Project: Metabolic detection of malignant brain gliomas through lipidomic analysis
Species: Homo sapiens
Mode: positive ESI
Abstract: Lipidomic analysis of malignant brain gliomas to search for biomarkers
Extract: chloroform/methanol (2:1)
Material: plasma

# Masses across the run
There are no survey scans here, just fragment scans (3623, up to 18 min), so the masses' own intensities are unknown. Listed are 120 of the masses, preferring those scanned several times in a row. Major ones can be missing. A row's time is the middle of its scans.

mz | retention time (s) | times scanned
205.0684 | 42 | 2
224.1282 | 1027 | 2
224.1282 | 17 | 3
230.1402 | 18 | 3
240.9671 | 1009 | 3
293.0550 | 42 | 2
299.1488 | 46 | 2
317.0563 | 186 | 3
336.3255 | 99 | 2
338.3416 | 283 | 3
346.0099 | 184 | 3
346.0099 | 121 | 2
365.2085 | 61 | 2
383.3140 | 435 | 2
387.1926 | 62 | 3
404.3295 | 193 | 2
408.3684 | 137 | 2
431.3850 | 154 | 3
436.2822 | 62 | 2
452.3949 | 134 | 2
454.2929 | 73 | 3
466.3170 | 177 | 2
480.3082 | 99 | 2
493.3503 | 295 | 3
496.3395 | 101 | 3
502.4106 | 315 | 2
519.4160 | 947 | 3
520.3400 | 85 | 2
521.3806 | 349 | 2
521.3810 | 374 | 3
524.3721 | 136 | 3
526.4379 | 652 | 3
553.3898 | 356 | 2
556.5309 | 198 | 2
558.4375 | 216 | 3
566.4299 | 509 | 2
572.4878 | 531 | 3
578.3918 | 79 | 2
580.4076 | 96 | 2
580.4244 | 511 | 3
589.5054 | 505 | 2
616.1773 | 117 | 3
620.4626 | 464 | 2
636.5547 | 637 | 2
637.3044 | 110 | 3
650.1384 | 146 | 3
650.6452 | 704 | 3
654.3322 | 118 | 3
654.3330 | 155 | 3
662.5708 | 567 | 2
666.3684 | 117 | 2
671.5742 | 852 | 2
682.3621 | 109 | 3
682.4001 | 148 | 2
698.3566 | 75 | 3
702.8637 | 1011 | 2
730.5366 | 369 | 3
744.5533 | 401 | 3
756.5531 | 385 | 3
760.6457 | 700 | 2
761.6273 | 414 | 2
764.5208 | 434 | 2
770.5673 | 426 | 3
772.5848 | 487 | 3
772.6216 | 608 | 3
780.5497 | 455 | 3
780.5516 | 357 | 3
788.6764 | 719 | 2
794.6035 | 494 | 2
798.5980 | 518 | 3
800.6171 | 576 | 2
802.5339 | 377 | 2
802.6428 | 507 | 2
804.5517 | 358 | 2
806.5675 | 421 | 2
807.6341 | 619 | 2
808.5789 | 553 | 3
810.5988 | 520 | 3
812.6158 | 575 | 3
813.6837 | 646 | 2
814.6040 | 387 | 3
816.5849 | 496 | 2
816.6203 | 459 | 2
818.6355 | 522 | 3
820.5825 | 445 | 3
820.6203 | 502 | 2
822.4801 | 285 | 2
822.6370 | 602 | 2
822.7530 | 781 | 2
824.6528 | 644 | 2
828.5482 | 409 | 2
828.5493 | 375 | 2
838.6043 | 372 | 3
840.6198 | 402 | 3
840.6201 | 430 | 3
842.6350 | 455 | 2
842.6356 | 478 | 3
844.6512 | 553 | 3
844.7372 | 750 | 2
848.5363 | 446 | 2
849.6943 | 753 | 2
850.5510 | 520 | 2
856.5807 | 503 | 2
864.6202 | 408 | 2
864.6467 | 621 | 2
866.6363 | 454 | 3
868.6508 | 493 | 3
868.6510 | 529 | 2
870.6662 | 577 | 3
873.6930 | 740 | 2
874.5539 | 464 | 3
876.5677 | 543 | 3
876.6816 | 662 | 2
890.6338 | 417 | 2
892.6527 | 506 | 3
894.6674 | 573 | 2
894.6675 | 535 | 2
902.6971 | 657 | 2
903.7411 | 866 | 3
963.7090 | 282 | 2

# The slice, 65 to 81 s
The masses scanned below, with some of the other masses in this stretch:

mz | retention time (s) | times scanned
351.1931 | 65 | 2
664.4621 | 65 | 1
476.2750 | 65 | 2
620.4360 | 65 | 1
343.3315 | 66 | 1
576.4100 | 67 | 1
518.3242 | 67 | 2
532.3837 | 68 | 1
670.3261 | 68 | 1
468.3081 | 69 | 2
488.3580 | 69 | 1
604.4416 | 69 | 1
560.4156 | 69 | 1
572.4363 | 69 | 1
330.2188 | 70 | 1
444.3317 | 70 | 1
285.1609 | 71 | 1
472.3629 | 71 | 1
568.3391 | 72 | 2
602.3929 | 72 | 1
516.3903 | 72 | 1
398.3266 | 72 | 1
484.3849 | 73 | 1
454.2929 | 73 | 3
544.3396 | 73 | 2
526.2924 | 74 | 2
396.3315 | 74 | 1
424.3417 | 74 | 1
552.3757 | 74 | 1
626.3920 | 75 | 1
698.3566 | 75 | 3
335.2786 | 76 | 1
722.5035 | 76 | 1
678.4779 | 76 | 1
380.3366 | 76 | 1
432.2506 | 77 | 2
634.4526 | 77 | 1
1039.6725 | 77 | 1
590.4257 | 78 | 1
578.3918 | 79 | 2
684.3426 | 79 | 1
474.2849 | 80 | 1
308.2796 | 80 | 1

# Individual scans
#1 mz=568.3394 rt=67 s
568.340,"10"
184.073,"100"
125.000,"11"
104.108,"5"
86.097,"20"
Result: Lipid: LPC 22:6 (C30H50NO7P, [M+H]+).
Assigned peaks: 568.340 = C30H51NO7P+ precursor; 184.073 = C5H15NO4P+; 125.000 = C2H6O4P+; 104.108 = C5H14NO+; 86.097 = C5H12N+

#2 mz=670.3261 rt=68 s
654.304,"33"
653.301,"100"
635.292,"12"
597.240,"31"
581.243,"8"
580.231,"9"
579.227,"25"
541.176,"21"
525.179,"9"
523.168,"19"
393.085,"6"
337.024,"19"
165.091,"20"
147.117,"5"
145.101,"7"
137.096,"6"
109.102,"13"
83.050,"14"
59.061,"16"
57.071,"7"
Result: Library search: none. Formula: undetermined. Mass differences fit NH3 to 653.301, H2O + NH3 to 635.292. Fragments with one fitting formula: 147.117 C11H15+, 145.101 C11H13+, 109.102 C8H13+, 83.050 C5H7O+, 59.061 C2H7N2+, 57.071 C4H9+.

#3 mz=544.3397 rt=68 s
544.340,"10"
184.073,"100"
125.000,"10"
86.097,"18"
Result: lysophosphatidylcholine; LPC 20:4; C28H50NO7P; [M+H]+.
Assigned peaks: 544.340 = C28H51NO7P+ precursor; 184.073 = C5H15NO4P+; 125.000 = C2H6O4P+; 86.097 = C5H12N+

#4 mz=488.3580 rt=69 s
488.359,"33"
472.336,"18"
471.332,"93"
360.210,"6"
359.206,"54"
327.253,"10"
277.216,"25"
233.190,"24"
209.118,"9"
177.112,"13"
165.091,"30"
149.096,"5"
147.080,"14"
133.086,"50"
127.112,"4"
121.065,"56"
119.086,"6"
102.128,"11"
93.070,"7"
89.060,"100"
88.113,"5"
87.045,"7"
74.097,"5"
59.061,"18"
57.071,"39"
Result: The ion is C26H50NO7+. Estimated probability 1.00. Likely class: Benzene and substituted derivatives.
Assigned peaks: 488.359 = C26H50NO7+ precursor; 471.332 = C26H47O7+ (NH3 lost); 359.206 = C18H31O7+ (C8H19N lost); 327.253 = C19H35O4+ (C7H15NO3 lost); 233.190 = C16H25O+; 209.118 = C12H17O3+; 165.091 = C10H13O2+; 149.096 = C10H13O+; 147.080 = C10H11O+; 127.112 = C8H15O+; 121.065 = C8H9O+; 119.086 = C9H11+; 93.070 = C7H9+; 87.045 = C4H7O2+; 57.071 = C4H9+

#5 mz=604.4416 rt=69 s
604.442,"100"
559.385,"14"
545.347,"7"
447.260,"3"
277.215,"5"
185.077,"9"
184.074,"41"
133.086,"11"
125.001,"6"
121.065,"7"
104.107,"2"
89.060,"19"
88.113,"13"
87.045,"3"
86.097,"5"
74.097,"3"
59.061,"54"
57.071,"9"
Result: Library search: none. Formula: undetermined. Mass differences fit C2H7N to 559.385. Fragments with one fitting formula: 121.065 C8H9O+, 89.060 C4H9O2+, 88.113 C5H14N+, 87.045 C4H7O2+, 86.097 C5H12N+, 59.061 C2H7N2+, 57.071 C4H9+. Commonly read as 89.060 (polyethylene glycol unit), though other structures fit.

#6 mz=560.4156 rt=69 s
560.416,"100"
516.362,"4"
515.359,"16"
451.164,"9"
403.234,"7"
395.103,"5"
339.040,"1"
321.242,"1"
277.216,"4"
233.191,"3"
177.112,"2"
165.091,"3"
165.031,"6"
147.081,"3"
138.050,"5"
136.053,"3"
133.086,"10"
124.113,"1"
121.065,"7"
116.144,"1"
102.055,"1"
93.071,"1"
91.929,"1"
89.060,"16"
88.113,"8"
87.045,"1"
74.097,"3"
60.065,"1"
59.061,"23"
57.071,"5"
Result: Best ion formula, uncertain: C30H58NO8+. Estimated probability 0.74.
Assigned peaks: 560.416 = C30H58NO8+ precursor; 515.359 = C28H51O8+ (C2H7N lost); 403.234 = C20H35O8+ (C10H23N lost); 277.216 = C18H29O2+; 233.191 = C16H25O+; 165.091 = C10H13O2+; 147.081 = C10H11O+; 136.053 = C8H8O2+•; 121.065 = C8H9O+; 93.071 = C7H9+; 87.045 = C4H7O2+; 57.071 = C4H9+

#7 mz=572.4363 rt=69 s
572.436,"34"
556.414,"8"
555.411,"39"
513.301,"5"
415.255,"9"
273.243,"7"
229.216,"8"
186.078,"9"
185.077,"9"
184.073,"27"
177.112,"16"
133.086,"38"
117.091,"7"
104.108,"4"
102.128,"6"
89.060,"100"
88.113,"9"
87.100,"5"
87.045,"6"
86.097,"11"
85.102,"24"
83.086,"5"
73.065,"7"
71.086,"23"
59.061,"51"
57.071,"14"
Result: [M+NH4]+ of C28H58O10; a weak lead is CCCCCCCCCCOCCOCCOCCOCCOCCOCCOCCOCCOCCO or something close to it. Estimated probability 0.67. Likely class: Organooxygen compounds.
Assigned peaks: 572.436 = C28H62NO10+ precursor; 555.411 = C28H59O10+ (NH3 lost); 415.255 = C18H39O10+ (C10H23N lost); 273.243 = C16H33O3+; 229.216 = C14H29O2+; 177.112 = C8H17O4+; 133.086 = C6H13O3+; 117.091 = C6H13O2+; 89.060 = C4H9O2+; 87.045 = C4H7O2+; 85.102 = C6H13+; 83.086 = C6H11+; 73.065 = C4H9O+; 71.086 = C5H11+; 57.071 = C4H9+

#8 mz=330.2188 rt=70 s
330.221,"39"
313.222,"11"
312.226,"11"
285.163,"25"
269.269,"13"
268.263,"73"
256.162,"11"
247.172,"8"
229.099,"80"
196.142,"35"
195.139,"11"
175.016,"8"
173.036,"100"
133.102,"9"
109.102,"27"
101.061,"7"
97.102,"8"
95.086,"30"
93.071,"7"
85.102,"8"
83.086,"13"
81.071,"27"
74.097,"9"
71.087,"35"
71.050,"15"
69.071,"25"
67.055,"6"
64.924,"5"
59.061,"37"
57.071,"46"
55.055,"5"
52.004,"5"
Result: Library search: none. Formula: undetermined. Mass differences fit C2H7N to 285.163. Fragments with one fitting formula: 133.102 C10H13+, 109.102 C8H13+, 101.061 C5H9O2+, 97.102 C7H13+, 95.086 C7H11+, 93.071 C7H9+, 85.102 C6H13+, 83.086 C6H11+, 81.071 C6H9+, 74.097 C4H12N+, 71.087 C5H11+, 71.050 C4H7O+, 69.071 C5H9+, 67.055 C5H7+, 59.061 C2H7N2+, 57.071 C4H9+, 55.055 C4H7+.

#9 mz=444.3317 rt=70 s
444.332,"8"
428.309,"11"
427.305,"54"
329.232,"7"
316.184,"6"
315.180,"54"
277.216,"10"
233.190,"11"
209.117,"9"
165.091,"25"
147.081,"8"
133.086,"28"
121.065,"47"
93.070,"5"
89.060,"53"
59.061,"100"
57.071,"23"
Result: The ion is C24H46NO6+. Estimated probability 1.00.
Assigned peaks: 444.332 = C24H46NO6+ precursor; 427.305 = C24H43O6+ (NH3 lost); 329.232 = C18H33O5+ (C6H13NO lost); 315.180 = C16H27O6+ (C8H19N lost); 233.190 = C16H25O+; 209.117 = C12H17O3+; 165.091 = C10H13O2+; 147.081 = C10H11O+; 121.065 = C8H9O+; 93.070 = C7H9+; 57.071 = C4H9+

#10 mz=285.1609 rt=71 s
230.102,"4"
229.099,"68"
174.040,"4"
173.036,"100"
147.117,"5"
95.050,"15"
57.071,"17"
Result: Ion C15H26O3P+, likely [M+H]+ of C15H25O3P; structure open. Estimated probability 0.98. Likely class: Benzene and substituted derivatives.
Assigned peaks: 229.099 = C11H18O3P+ (C4H8 lost); 173.036 = C7H10O3P+ (C8H16 lost); 147.117 = C11H15+ (C4H11O3P lost); 57.071 = C4H9+
Structure candidates for C15H25O3P [M+H]+, most likely first: (2,4-ditert-butylphenoxy)-methylphosphinic acid, CC(C)(C)c1ccc(OP(C)(=O)O)c(C(C)(C)C)c1 0.32; (2,4-ditert-butylphenyl) methyl hydrogen phosphite, COP(O)Oc1ccc(C(C)(C)C)cc1C(C)(C)C 0.18; other 0.50

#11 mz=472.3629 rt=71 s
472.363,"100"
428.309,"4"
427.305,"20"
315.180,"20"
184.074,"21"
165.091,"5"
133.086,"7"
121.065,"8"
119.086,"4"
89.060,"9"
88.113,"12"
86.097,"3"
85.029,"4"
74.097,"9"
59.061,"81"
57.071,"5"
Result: Best ion formula, uncertain: C26H50NO6+.

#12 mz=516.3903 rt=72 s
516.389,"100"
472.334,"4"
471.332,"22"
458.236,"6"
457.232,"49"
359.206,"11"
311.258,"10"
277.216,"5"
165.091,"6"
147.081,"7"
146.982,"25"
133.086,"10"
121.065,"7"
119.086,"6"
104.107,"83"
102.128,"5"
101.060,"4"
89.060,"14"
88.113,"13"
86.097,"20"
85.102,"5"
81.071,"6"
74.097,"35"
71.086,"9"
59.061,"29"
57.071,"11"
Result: Best ion formula, uncertain: C28H54NO7+. A better scan would help confirm this. Estimated probability 0.79.
Assigned peaks: 516.389 = C28H54NO7+ precursor; 471.332 = C26H47O7+ (C2H7N lost); 359.206 = C18H31O7+ (C10H23N lost); 311.258 = C19H35O3+; 165.091 = C10H13O2+; 147.081 = C10H11O+; 121.065 = C8H9O+; 119.086 = C9H11+; 101.060 = C5H9O2+; 85.102 = C6H13+; 81.071 = C6H9+; 71.086 = C5H11+; 57.071 = C4H9+

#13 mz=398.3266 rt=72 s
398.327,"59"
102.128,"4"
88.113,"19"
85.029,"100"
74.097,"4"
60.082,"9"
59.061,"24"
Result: Level 3: CAR 16:1 | C23H43NO4 | [M+H]+.
Assigned peaks: 398.327 = C23H44NO4+ precursor; 102.128 = C6H16N+; 88.113 = C5H14N+; 85.029 = C4H5O2+; 74.097 = C4H12N+; 60.082 = C3H10N+

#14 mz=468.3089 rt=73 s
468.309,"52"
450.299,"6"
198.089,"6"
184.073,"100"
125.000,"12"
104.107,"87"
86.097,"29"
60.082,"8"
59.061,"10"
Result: Fragments are those of a lysophosphatidylcholine. Mass fits LPC 14:0, C22H46NO7P, as [M+H]+.
Assigned peaks: 468.309 = C22H47NO7P+ precursor; 450.299 = C22H45NO6P+ (H2O lost); 198.089 = C6H17NO4P+; 184.073 = C5H15NO4P+; 125.000 = C2H6O4P+; 104.107 = C5H14NO+; 86.097 = C5H12N+; 60.082 = C3H10N+

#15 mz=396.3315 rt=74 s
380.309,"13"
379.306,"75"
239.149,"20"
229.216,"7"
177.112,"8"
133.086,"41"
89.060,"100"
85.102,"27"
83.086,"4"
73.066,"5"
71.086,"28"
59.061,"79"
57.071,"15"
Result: [M+NH4]+ of C20H42O6; a weak lead is 2-[2-[2-[2-(2-decoxyethoxy)ethoxy]ethoxy]ethoxy]ethanol, CCCCCCCCCCOCCOCCOCCOCCOCCO or something close to it. Estimated probability 0.51. Likely class: Organooxygen compounds.
Assigned peaks: 379.306 = C20H43O6+ (NH3 lost); 239.149 = C10H23O6+ (C10H23N lost); 177.112 = C8H17O4+; 133.086 = C6H13O3+; 89.060 = C4H9O2+; 85.102 = C6H13+; 83.086 = C6H11+; 73.066 = C4H9O+; 71.086 = C5H11+; 57.071 = C4H9+

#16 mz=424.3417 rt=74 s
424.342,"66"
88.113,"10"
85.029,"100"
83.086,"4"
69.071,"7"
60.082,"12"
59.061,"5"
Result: The ion is C25H46NO4+. Estimated probability 1.00.
Assigned peaks: 424.342 = C25H46NO4+ precursor; 88.113 = C5H14N+; 85.029 = C4H5O2+; 83.086 = C6H11+; 69.071 = C5H9+; 60.082 = C3H10N+

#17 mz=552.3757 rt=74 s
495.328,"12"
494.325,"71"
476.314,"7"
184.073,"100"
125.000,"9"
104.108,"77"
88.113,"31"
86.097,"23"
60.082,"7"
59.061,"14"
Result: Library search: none. Formula: undetermined. Fragments with one fitting formula: 104.108 C5H14NO+, 88.113 C5H14N+, 86.097 C5H12N+, 60.082 C3H10N+, 59.061 C2H7N2+. Commonly read as 104.108 (choline), though other structures fit.

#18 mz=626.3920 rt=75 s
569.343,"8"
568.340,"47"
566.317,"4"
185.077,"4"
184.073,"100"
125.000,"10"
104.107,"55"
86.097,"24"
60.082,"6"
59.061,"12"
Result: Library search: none. Formula: undetermined. Fragments with one fitting formula: 104.107 C5H14NO+, 86.097 C5H12N+, 60.082 C3H10N+, 59.061 C2H7N2+. Commonly read as 104.107 (choline), though other structures fit.

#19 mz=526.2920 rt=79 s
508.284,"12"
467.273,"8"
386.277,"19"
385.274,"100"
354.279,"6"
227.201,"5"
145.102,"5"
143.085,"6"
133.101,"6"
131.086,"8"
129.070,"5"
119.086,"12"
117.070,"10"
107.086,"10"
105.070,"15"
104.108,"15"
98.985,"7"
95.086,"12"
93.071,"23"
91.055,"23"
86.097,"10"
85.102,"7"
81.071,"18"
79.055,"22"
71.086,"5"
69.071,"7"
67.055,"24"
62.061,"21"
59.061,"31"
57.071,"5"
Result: [M+H]+ of LPE 22:6, C27H44NO7P (rule-based lipid annotation).
Assigned peaks: 508.284 = C27H43NO6P+ (H2O lost); 227.201 = C14H27O2+; 145.102 = C11H13+; 143.085 = C11H11+; 133.101 = C10H13+; 131.086 = C10H11+; 129.070 = C10H9+; 119.086 = C9H11+; 117.070 = C9H9+; 107.086 = C8H11+; 105.070 = C8H9+; 98.985 = H4O4P+; 95.086 = C7H11+; 93.071 = C7H9+; 91.055 = C7H7+; 85.102 = C6H13+; 81.071 = C6H9+; 79.055 = C6H7+; 71.086 = C5H11+; 69.071 = C5H9+; 67.055 = C5H7+; 62.061 = C2H8NO+; 57.071 = C4H9+

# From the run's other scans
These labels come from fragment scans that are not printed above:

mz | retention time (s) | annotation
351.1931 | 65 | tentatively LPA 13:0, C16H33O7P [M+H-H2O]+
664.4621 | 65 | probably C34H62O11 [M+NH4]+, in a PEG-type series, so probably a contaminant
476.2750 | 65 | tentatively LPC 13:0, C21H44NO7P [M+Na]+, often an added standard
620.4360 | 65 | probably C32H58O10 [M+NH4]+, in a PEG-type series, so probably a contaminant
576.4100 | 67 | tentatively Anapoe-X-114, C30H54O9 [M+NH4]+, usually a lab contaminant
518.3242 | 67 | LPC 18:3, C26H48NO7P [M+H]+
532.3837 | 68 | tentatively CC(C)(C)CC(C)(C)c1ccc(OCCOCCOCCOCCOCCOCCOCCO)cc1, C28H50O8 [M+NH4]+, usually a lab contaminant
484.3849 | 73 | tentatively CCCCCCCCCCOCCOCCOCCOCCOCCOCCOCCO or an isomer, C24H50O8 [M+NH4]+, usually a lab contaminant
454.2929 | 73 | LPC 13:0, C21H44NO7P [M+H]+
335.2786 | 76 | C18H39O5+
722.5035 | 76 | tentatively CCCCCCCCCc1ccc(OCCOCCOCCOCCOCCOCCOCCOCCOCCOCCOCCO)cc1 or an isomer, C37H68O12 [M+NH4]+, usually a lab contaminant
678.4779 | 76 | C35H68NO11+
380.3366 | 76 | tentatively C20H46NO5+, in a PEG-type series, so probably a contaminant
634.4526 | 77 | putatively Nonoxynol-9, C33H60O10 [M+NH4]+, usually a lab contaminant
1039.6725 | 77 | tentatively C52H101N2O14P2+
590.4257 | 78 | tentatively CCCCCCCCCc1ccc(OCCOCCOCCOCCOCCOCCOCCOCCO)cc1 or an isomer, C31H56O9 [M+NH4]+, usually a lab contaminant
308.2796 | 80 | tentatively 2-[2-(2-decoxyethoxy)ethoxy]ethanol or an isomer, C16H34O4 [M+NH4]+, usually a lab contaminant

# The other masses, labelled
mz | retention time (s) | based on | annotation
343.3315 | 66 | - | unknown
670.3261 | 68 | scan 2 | unknown
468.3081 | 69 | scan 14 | LPC 14:0, C22H46NO7P [M+H]+
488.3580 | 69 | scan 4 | C26H50NO7+, in a PEG-type series, so probably a contaminant
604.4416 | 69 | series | likely a PEG-type polymer or detergent, in a series with steps of C2H4O
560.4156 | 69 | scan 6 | tentatively C30H58NO8+, in a PEG-type series, so probably a contaminant
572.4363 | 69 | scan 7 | tentatively CCCCCCCCCCOCCOCCOCCOCCOCCOCCOCCOCCOCCO or an isomer, C28H58O10 [M+NH4]+, usually a lab contaminant
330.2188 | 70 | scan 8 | unknown
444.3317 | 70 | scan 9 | C24H46NO6+, in a PEG-type series, so probably a contaminant
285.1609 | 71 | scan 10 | probably C15H25O3P [M+H]+
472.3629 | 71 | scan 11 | tentatively C26H50NO6+, in a PEG-type series, so probably a contaminant
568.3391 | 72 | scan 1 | LPC 22:6, C30H50NO7P [M+H]+
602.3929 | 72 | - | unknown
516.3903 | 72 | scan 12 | tentatively C28H54NO7+, in a PEG-type series, so probably a contaminant
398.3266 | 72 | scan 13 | CAR 16:1, C23H43NO4 [M+H]+
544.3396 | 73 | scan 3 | LPC 20:4, C28H50NO7P [M+H]+
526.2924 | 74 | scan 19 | LPE 22:6, C27H44NO7P [M+H]+
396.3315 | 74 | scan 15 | tentatively 2-[2-[2-[2-(2-decoxyethoxy)ethoxy]ethoxy]ethoxy]ethanol or an isomer, C20H42O6 [M+NH4]+, usually a lab contaminant
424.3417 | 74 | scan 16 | C25H46NO4+
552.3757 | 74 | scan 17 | unknown
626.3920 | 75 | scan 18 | unknown
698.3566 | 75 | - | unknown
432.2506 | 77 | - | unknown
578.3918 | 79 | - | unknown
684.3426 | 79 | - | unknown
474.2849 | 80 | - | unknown